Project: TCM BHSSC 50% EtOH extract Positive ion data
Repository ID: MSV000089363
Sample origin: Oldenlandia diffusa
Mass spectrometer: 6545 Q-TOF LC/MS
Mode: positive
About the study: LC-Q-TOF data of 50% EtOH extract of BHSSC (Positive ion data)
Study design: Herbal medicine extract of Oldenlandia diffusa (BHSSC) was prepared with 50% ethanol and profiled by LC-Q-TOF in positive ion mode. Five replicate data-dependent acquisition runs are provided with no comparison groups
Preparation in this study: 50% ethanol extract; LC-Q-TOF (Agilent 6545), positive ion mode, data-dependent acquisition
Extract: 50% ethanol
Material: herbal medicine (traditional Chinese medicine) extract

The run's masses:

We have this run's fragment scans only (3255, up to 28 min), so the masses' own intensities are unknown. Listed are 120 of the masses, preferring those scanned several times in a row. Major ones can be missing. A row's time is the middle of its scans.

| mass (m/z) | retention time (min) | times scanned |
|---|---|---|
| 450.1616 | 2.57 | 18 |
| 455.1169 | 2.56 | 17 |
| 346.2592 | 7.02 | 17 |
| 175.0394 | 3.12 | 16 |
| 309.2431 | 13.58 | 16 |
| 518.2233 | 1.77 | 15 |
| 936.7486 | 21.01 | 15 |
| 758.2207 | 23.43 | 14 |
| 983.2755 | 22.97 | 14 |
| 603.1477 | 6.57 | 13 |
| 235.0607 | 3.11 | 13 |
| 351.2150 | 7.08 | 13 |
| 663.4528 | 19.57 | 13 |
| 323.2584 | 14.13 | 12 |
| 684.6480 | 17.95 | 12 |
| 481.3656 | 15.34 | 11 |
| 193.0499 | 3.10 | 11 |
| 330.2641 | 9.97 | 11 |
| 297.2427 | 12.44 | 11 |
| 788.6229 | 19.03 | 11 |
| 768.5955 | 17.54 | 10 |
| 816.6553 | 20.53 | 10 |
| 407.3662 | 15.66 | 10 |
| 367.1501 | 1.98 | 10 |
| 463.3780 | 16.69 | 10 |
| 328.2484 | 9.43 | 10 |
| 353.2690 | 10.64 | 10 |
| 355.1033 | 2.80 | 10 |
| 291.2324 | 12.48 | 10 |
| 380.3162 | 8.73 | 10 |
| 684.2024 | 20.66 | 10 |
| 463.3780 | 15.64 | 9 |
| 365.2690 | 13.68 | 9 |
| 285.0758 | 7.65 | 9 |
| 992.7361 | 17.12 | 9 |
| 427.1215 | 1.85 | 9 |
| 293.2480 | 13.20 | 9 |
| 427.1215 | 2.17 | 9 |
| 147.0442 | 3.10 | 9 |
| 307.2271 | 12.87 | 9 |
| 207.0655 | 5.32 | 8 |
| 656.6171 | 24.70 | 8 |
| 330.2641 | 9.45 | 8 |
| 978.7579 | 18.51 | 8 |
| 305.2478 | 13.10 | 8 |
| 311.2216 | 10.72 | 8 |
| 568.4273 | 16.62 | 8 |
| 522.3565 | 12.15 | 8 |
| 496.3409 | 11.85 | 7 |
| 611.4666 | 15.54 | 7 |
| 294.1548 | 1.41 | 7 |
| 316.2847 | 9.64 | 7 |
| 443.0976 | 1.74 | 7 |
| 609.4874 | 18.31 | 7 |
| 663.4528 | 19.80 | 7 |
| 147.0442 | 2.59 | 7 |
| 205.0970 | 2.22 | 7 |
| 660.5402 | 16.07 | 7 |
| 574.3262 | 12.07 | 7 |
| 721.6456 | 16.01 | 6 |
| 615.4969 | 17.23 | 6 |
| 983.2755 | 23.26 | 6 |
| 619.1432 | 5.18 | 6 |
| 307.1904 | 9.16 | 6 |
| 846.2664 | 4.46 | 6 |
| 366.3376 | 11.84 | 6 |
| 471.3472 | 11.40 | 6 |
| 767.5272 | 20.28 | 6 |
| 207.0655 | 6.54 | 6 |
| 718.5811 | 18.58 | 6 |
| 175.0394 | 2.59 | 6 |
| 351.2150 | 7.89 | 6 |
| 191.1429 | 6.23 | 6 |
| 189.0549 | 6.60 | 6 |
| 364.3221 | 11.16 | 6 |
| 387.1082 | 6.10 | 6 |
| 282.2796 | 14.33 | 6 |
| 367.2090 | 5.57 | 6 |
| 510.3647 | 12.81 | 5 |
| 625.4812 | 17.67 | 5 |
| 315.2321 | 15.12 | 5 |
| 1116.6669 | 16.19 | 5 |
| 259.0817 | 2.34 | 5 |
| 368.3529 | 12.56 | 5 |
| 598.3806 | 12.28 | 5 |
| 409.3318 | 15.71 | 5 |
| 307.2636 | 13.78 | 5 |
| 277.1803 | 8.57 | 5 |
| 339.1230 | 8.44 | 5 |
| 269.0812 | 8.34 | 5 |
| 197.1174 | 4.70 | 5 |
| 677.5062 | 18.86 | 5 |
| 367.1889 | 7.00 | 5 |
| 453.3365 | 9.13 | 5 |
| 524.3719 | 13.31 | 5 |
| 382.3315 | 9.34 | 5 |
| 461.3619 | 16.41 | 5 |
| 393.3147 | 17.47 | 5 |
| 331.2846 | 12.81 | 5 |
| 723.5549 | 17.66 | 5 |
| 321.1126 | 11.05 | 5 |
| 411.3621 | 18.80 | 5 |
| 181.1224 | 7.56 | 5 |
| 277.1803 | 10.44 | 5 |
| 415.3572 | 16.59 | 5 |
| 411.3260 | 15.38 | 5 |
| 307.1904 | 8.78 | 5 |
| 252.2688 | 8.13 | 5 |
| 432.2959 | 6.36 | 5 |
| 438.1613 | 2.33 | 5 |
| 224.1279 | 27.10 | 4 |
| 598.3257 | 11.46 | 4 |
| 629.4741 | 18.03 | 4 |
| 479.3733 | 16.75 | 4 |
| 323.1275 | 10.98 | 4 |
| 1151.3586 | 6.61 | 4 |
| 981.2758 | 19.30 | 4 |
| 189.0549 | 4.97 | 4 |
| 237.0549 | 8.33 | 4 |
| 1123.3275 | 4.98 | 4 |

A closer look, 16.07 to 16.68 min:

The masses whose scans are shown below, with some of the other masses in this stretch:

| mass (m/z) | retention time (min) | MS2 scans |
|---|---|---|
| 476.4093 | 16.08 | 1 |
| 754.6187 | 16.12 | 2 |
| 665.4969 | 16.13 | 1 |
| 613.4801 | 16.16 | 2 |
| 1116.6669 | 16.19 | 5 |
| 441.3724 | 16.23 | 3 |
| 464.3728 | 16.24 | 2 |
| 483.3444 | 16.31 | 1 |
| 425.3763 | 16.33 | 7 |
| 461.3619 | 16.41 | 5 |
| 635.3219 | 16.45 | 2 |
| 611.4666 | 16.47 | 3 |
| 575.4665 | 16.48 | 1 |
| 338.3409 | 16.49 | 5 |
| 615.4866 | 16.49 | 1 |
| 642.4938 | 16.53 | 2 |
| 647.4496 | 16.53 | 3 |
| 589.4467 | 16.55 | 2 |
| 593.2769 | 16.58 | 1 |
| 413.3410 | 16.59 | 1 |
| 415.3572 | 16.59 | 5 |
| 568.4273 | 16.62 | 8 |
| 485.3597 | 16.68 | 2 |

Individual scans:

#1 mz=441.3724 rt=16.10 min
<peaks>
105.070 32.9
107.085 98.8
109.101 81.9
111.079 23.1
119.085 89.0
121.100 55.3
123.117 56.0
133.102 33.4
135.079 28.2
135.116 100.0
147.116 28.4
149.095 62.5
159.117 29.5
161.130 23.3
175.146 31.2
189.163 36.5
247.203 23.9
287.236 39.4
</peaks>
Ion formula C30H49O2+; adduct and structure open. Estimated probability 1.00.

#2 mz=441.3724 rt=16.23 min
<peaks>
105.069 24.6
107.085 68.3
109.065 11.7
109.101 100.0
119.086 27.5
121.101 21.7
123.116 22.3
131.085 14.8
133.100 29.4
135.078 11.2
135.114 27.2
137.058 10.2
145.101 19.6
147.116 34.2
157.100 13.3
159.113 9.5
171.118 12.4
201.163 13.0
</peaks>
Ion formula C30H49O2+; adduct and structure open. Estimated probability 1.00.

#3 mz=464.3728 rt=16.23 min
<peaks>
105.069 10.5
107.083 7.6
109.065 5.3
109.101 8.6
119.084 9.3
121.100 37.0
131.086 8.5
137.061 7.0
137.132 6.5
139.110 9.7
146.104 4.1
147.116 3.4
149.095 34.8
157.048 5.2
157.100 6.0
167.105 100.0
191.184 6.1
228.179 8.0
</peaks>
Assigned ions: 167.105 C10H15O2+, 149.095 C10H13O+, 109.101 C8H13+, 105.069 C8H9+. Best ion formula, uncertain: C28H50NO4+. Estimated probability 0.81.

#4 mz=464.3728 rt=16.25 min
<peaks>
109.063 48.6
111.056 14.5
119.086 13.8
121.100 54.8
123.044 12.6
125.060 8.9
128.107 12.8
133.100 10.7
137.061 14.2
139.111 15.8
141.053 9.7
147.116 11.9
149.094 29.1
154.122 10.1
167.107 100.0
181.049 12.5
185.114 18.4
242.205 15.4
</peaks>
Fragments: 139.111 C9H15O+, 119.086 C9H11+. Best ion formula, uncertain: C28H50NO4+.

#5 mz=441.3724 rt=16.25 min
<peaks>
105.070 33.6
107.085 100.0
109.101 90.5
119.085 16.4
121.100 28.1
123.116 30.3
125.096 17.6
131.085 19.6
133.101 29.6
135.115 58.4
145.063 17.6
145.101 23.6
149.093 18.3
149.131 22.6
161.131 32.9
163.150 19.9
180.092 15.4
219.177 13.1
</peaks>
Fragment formulas: 149.131 C11H17+, 145.101 C11H13+, 123.116 C9H15+, 109.101 C8H13+, 107.085 C8H11+, 105.070 C8H9+. Ion formula C30H49O2+; adduct and structure open. Estimated probability 1.00.

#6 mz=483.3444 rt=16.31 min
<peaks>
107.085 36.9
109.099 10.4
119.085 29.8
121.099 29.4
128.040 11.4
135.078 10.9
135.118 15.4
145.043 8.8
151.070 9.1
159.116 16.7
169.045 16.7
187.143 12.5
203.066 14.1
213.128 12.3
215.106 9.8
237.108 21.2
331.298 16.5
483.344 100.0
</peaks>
Fragment formulas: 237.108 C11H18NaO4+, 159.116 C12H15+, 119.085 C9H11+, 107.085 C8H11+. Best ion formula, uncertain: C29H48NaO4+. Estimated probability 0.63.
Chance of each structure for C29H48O4 [M+Na]+: 0.38 Lexacalcitol, C=C1C(=CC=C2CCCC3(C)C2CCC3C(C)OCCCC(O)(CC)CC)CC(O)CC1O; 0.62 none of these

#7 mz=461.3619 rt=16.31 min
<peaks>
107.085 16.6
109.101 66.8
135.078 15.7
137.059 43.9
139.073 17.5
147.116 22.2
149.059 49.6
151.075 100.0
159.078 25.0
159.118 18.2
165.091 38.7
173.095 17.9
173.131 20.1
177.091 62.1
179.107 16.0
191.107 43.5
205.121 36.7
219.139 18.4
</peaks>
Fragments: 177.091 C11H13O2+, 151.075 C9H11O2+, 109.101 C8H13+. Ion formula C29H49O4+; adduct and structure open. Estimated probability 0.93.

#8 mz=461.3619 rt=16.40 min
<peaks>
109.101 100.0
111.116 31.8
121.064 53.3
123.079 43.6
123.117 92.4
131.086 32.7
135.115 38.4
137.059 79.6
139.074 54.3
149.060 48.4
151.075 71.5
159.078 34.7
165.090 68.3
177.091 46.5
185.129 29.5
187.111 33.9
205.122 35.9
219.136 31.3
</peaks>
Ion formula C29H49O4+; adduct and structure open. Estimated probability 0.93.

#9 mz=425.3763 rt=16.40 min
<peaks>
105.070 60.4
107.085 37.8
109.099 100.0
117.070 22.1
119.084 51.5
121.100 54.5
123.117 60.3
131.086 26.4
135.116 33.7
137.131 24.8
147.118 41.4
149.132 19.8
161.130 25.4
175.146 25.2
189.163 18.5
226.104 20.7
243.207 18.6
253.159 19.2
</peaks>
Fragments: 135.116 C10H15+, 131.086 C10H11+, 123.117 C9H15+, 119.084 C9H11+, 107.085 C8H11+, 105.070 C8H9+. Best ion formula, uncertain: C30H49O+. Estimated probability 0.69.
Chance of each structure for C30H48O [M+H]+: 0.19 Lupenone, C=C(C)C1CCC2(C)CCC3(C)C(CCC4C5(C)CCC(=O)C(C)(C)C5CCC43C)C12; 0.81 none of these

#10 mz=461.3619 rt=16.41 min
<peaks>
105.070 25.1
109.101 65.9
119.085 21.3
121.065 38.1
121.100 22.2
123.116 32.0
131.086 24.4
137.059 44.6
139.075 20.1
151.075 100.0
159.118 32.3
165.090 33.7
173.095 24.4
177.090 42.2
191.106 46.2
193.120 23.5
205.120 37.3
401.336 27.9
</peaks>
Fragments: 191.106 C12H15O2+, 151.075 C9H11O2+, 137.059 C8H9O2+, 109.101 C8H13+. Ion C29H49O4+, likely [M+H]+ of C29H48O4; structure open. Estimated probability 0.85.
Chance of each structure for C29H48O4 [M+H]+: 0.16 Lexacalcitol, C=C1C(=CC=C2CCCC3(C)C2CCC3C(C)OCCCC(O)(CC)CC)CC(O)CC1O; 0.05 Cc1c(C)c2c(c(C(=O)O)c1O)CCC(C)(CCCC(C)CCCC(C)CCCC(C)C)O2; 0.03 13'-carboxy-alpha-tocopherol, Cc1c(C)c2c(c(C)c1O)CCC(C)(CCCC(C)CCCC(C)CCCC(C)C(=O)O)O2; 0.76 none of these

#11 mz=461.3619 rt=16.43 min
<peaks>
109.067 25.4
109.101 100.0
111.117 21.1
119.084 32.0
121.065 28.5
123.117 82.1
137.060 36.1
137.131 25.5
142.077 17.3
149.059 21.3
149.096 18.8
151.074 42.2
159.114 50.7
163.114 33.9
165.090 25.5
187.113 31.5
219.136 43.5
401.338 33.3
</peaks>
Peaks explained: 123.117 C9H15+, 109.101 C8H13+. Best ion formula, uncertain: C29H49O4+. Estimated probability 0.87.
Chance of each structure for C29H48O4 [M+H]+: 0.32 Lexacalcitol, C=C1C(=CC=C2CCCC3(C)C2CCC3C(C)OCCCC(O)(CC)CC)CC(O)CC1O; 0.05 C=C1C(=CC=C2CCCC3(C)C2CCC3C(C)(C)COCC(O)(CC)CC)CC(O)CC1O; 0.04 C=C1C(=CC=C2CCCC3(C)C2CCC3C(C)C(O)CCC(O)(CC)CC)CC(O)CC1O; 0.59 none of these

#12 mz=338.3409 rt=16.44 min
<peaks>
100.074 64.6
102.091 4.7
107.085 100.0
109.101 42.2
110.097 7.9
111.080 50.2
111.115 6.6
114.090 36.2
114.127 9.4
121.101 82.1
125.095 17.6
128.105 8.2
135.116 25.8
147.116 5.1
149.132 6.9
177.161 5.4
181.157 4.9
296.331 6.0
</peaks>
Tentative: FA 22:1 amide (C22H43NO, [M+H]+). Compound class: fatty acid amide.

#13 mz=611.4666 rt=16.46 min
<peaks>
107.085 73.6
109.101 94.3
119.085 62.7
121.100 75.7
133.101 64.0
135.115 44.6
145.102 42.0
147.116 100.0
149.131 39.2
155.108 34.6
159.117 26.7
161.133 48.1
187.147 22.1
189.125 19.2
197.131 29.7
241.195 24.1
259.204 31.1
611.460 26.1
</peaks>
Small ions: 161.133 C12H17+, 147.116 C11H15+, 119.085 C9H11+, 109.101 C8H13+, 107.085 C8H11+.

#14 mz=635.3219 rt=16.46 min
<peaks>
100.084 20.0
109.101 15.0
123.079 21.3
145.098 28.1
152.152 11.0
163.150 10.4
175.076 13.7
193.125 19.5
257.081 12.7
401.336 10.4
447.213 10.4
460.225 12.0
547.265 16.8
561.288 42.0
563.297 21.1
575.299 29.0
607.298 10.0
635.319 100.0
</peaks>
Neutral losses: C2H4O2 to 575.299. Small ions: 109.101 C8H13+.

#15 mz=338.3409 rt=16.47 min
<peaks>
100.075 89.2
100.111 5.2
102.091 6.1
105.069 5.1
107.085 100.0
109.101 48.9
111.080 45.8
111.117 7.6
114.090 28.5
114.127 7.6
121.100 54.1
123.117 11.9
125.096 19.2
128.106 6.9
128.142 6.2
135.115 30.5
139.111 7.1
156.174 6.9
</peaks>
Level 3: C22H43NO | [M+H]+ | FA 22:1 amide or isomer. The chain is known only by its carbons and double bonds. (fatty acid amide)

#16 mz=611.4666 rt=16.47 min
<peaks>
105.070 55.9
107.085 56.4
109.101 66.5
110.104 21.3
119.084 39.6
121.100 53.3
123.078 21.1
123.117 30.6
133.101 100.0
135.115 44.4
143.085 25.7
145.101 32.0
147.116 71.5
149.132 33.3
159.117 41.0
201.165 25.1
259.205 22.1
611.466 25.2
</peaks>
Small ions: 159.117 C12H15+, 147.116 C11H15+, 109.101 C8H13+, 107.085 C8H11+, 105.070 C8H9+.

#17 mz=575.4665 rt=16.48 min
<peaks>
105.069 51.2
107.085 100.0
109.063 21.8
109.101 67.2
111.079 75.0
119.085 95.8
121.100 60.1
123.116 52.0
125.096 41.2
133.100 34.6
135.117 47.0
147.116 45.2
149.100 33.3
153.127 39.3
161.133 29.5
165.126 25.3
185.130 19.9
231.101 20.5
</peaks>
Ranked ion formulas (unconfirmed): C36H63O5+ 0.80. The first would be C36H62O5 as [M+H]+. Under C36H63O5+: fragments: 119.085 C9H11+, 111.079 C7H11O+, 107.085 C8H11+.

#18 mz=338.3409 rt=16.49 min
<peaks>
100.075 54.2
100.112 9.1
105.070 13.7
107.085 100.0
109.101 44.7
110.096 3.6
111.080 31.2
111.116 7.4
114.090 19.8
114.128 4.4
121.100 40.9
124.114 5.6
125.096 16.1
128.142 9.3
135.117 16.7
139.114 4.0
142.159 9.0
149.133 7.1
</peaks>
Fragments: 111.080 C7H11O+, 109.101 C8H13+, 107.085 C8H11+, 100.075 C5H10NO+. [M+H]+ of C22H43NO. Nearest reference: FA 22:1 amide; the fit is partial. (fatty acid amide)

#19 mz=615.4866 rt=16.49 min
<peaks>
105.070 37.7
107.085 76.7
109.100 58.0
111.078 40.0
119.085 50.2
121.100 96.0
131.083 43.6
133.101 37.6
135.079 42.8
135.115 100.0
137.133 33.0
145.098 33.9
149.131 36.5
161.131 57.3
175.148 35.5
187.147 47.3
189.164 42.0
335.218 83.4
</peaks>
Small ions: 161.131 C12H17+, 119.085 C9H11+, 109.100 C8H13+, 107.085 C8H11+, 105.070 C8H9+.

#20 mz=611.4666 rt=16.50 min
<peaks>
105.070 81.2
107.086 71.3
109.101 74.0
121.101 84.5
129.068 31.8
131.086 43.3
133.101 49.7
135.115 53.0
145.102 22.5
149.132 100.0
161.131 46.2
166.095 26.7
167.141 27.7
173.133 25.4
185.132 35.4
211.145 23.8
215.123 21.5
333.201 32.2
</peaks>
Small ions: 161.131 C12H17+, 149.132 C11H17+, 109.101 C8H13+, 107.086 C8H11+, 105.070 C8H9+.

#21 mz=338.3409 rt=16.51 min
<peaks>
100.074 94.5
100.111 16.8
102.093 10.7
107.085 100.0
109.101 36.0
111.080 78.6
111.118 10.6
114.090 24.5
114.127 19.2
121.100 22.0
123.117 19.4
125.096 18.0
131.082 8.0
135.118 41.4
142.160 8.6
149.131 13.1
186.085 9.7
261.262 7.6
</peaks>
A weak lead: FA 22:1 amide, C22H43NO, [M+H]+. Estimated probability 0.51.

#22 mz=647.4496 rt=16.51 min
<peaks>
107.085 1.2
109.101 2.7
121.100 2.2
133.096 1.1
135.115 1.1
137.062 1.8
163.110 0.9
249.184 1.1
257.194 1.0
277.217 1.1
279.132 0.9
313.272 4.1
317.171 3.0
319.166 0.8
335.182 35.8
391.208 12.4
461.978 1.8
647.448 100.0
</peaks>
Fragment formulas: 391.208 C20H32NaO6+, 317.171 C17H26NaO4+, 313.272 C19H37O3+. Ion C36H64NaO8+, likely [M+Na]+ of C36H64O8; structure open. Estimated probability 0.74.

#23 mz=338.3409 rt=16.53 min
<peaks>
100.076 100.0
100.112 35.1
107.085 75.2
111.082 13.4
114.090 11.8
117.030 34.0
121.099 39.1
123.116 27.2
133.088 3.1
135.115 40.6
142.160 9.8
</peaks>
Ion formula C22H44NO+; adduct and structure open. Estimated probability 0.92.

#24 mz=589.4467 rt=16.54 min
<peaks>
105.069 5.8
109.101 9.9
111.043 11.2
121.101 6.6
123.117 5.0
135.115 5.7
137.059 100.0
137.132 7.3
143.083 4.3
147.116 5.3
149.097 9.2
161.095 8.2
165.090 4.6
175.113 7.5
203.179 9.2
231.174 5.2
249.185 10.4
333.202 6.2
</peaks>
Best ion formula, uncertain: C36H61O6+. Estimated probability 0.83.

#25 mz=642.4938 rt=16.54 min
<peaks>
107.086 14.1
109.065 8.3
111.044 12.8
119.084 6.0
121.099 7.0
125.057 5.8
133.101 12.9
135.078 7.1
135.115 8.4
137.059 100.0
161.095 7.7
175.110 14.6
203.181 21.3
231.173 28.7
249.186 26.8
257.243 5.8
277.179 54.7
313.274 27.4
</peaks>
Appears at about the same time as scan 22, and together they fit one molecule, C36H64O8, as [M+Na]+ there and [M+NH4]+ here. So this ion is probably C36H68NO8+.

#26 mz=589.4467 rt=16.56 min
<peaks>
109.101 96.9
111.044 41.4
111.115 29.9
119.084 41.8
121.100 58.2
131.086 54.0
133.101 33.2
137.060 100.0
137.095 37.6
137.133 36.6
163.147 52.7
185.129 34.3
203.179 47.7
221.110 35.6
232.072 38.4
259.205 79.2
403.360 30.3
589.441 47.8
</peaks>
Assigned product ions: 259.205 C18H27O+, 163.147 C12H19+, 137.060 C8H9O2+, 109.101 C8H13+. Best ion formula, uncertain: C36H61O6+. Estimated probability 0.84.

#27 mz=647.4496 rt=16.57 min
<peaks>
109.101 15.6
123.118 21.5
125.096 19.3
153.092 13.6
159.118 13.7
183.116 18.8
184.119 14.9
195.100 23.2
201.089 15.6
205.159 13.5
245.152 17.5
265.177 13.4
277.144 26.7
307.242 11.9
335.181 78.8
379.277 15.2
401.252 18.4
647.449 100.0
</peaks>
Ion C36H64NaO8+, likely [M+Na]+ of C36H64O8; structure open. This scan alone may not settle the call. Estimated probability 0.71.

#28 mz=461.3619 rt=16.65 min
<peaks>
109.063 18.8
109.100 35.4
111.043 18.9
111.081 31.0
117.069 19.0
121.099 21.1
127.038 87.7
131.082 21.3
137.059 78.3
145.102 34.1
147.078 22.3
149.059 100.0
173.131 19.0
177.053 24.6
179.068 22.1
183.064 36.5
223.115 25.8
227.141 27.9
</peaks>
Fragment formulas: 183.064 C9H11O4+, 149.059 C9H9O2+, 137.059 C8H9O2+, 109.100 C8H13+. Best ion formula, uncertain: C29H49O4+. Estimated probability 0.87.
Chance of each structure for C29H48O4 [M+H]+: 0.24 Lexacalcitol, C=C1C(=CC=C2CCCC3(C)C2CCC3C(C)OCCCC(O)(CC)CC)CC(O)CC1O; 0.76 none of these

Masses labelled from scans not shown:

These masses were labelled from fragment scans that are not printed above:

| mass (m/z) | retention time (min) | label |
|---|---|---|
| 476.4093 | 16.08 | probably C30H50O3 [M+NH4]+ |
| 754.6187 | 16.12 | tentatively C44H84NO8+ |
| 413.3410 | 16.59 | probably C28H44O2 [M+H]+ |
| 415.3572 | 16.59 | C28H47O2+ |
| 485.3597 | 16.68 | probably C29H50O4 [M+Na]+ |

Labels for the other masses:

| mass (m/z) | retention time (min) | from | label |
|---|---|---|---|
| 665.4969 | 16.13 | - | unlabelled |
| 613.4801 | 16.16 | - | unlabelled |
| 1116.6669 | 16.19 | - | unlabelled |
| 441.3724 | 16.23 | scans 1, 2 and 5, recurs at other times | C30H49O2+ (perhaps background, or a peak's tail) |
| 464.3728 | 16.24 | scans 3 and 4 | tentatively C28H50NO4+ |
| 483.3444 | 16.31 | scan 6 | tentatively C29H48NaO4+ |
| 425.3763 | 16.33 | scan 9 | tentatively C30H49O+ |
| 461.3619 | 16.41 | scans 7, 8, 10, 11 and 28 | probably C29H48O4 [M+H]+ |
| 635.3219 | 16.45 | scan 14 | unlabelled |
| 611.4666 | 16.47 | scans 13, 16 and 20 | unlabelled |
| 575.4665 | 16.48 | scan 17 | unlabelled |
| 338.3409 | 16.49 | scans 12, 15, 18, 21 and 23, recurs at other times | tentatively FA 22:1 amide or an isomer, C22H43NO [M+H]+, usually a lab contaminant (perhaps background, or a peak's tail) |
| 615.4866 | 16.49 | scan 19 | unlabelled |
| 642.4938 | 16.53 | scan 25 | probably C36H64O8 [M+NH4]+ |
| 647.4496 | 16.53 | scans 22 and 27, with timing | probably [M+Na]+ of the molecule that gives 642.4938 (C36H64O8) |
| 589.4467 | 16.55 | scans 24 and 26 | tentatively C36H61O6+ |
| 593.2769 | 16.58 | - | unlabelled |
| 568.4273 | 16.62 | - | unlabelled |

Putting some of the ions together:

- At 16.53 min, 2 masses probably come from one molecule, C36H64O8: 642.4938 [M+NH4]+ and 647.4496 [M+Na]+.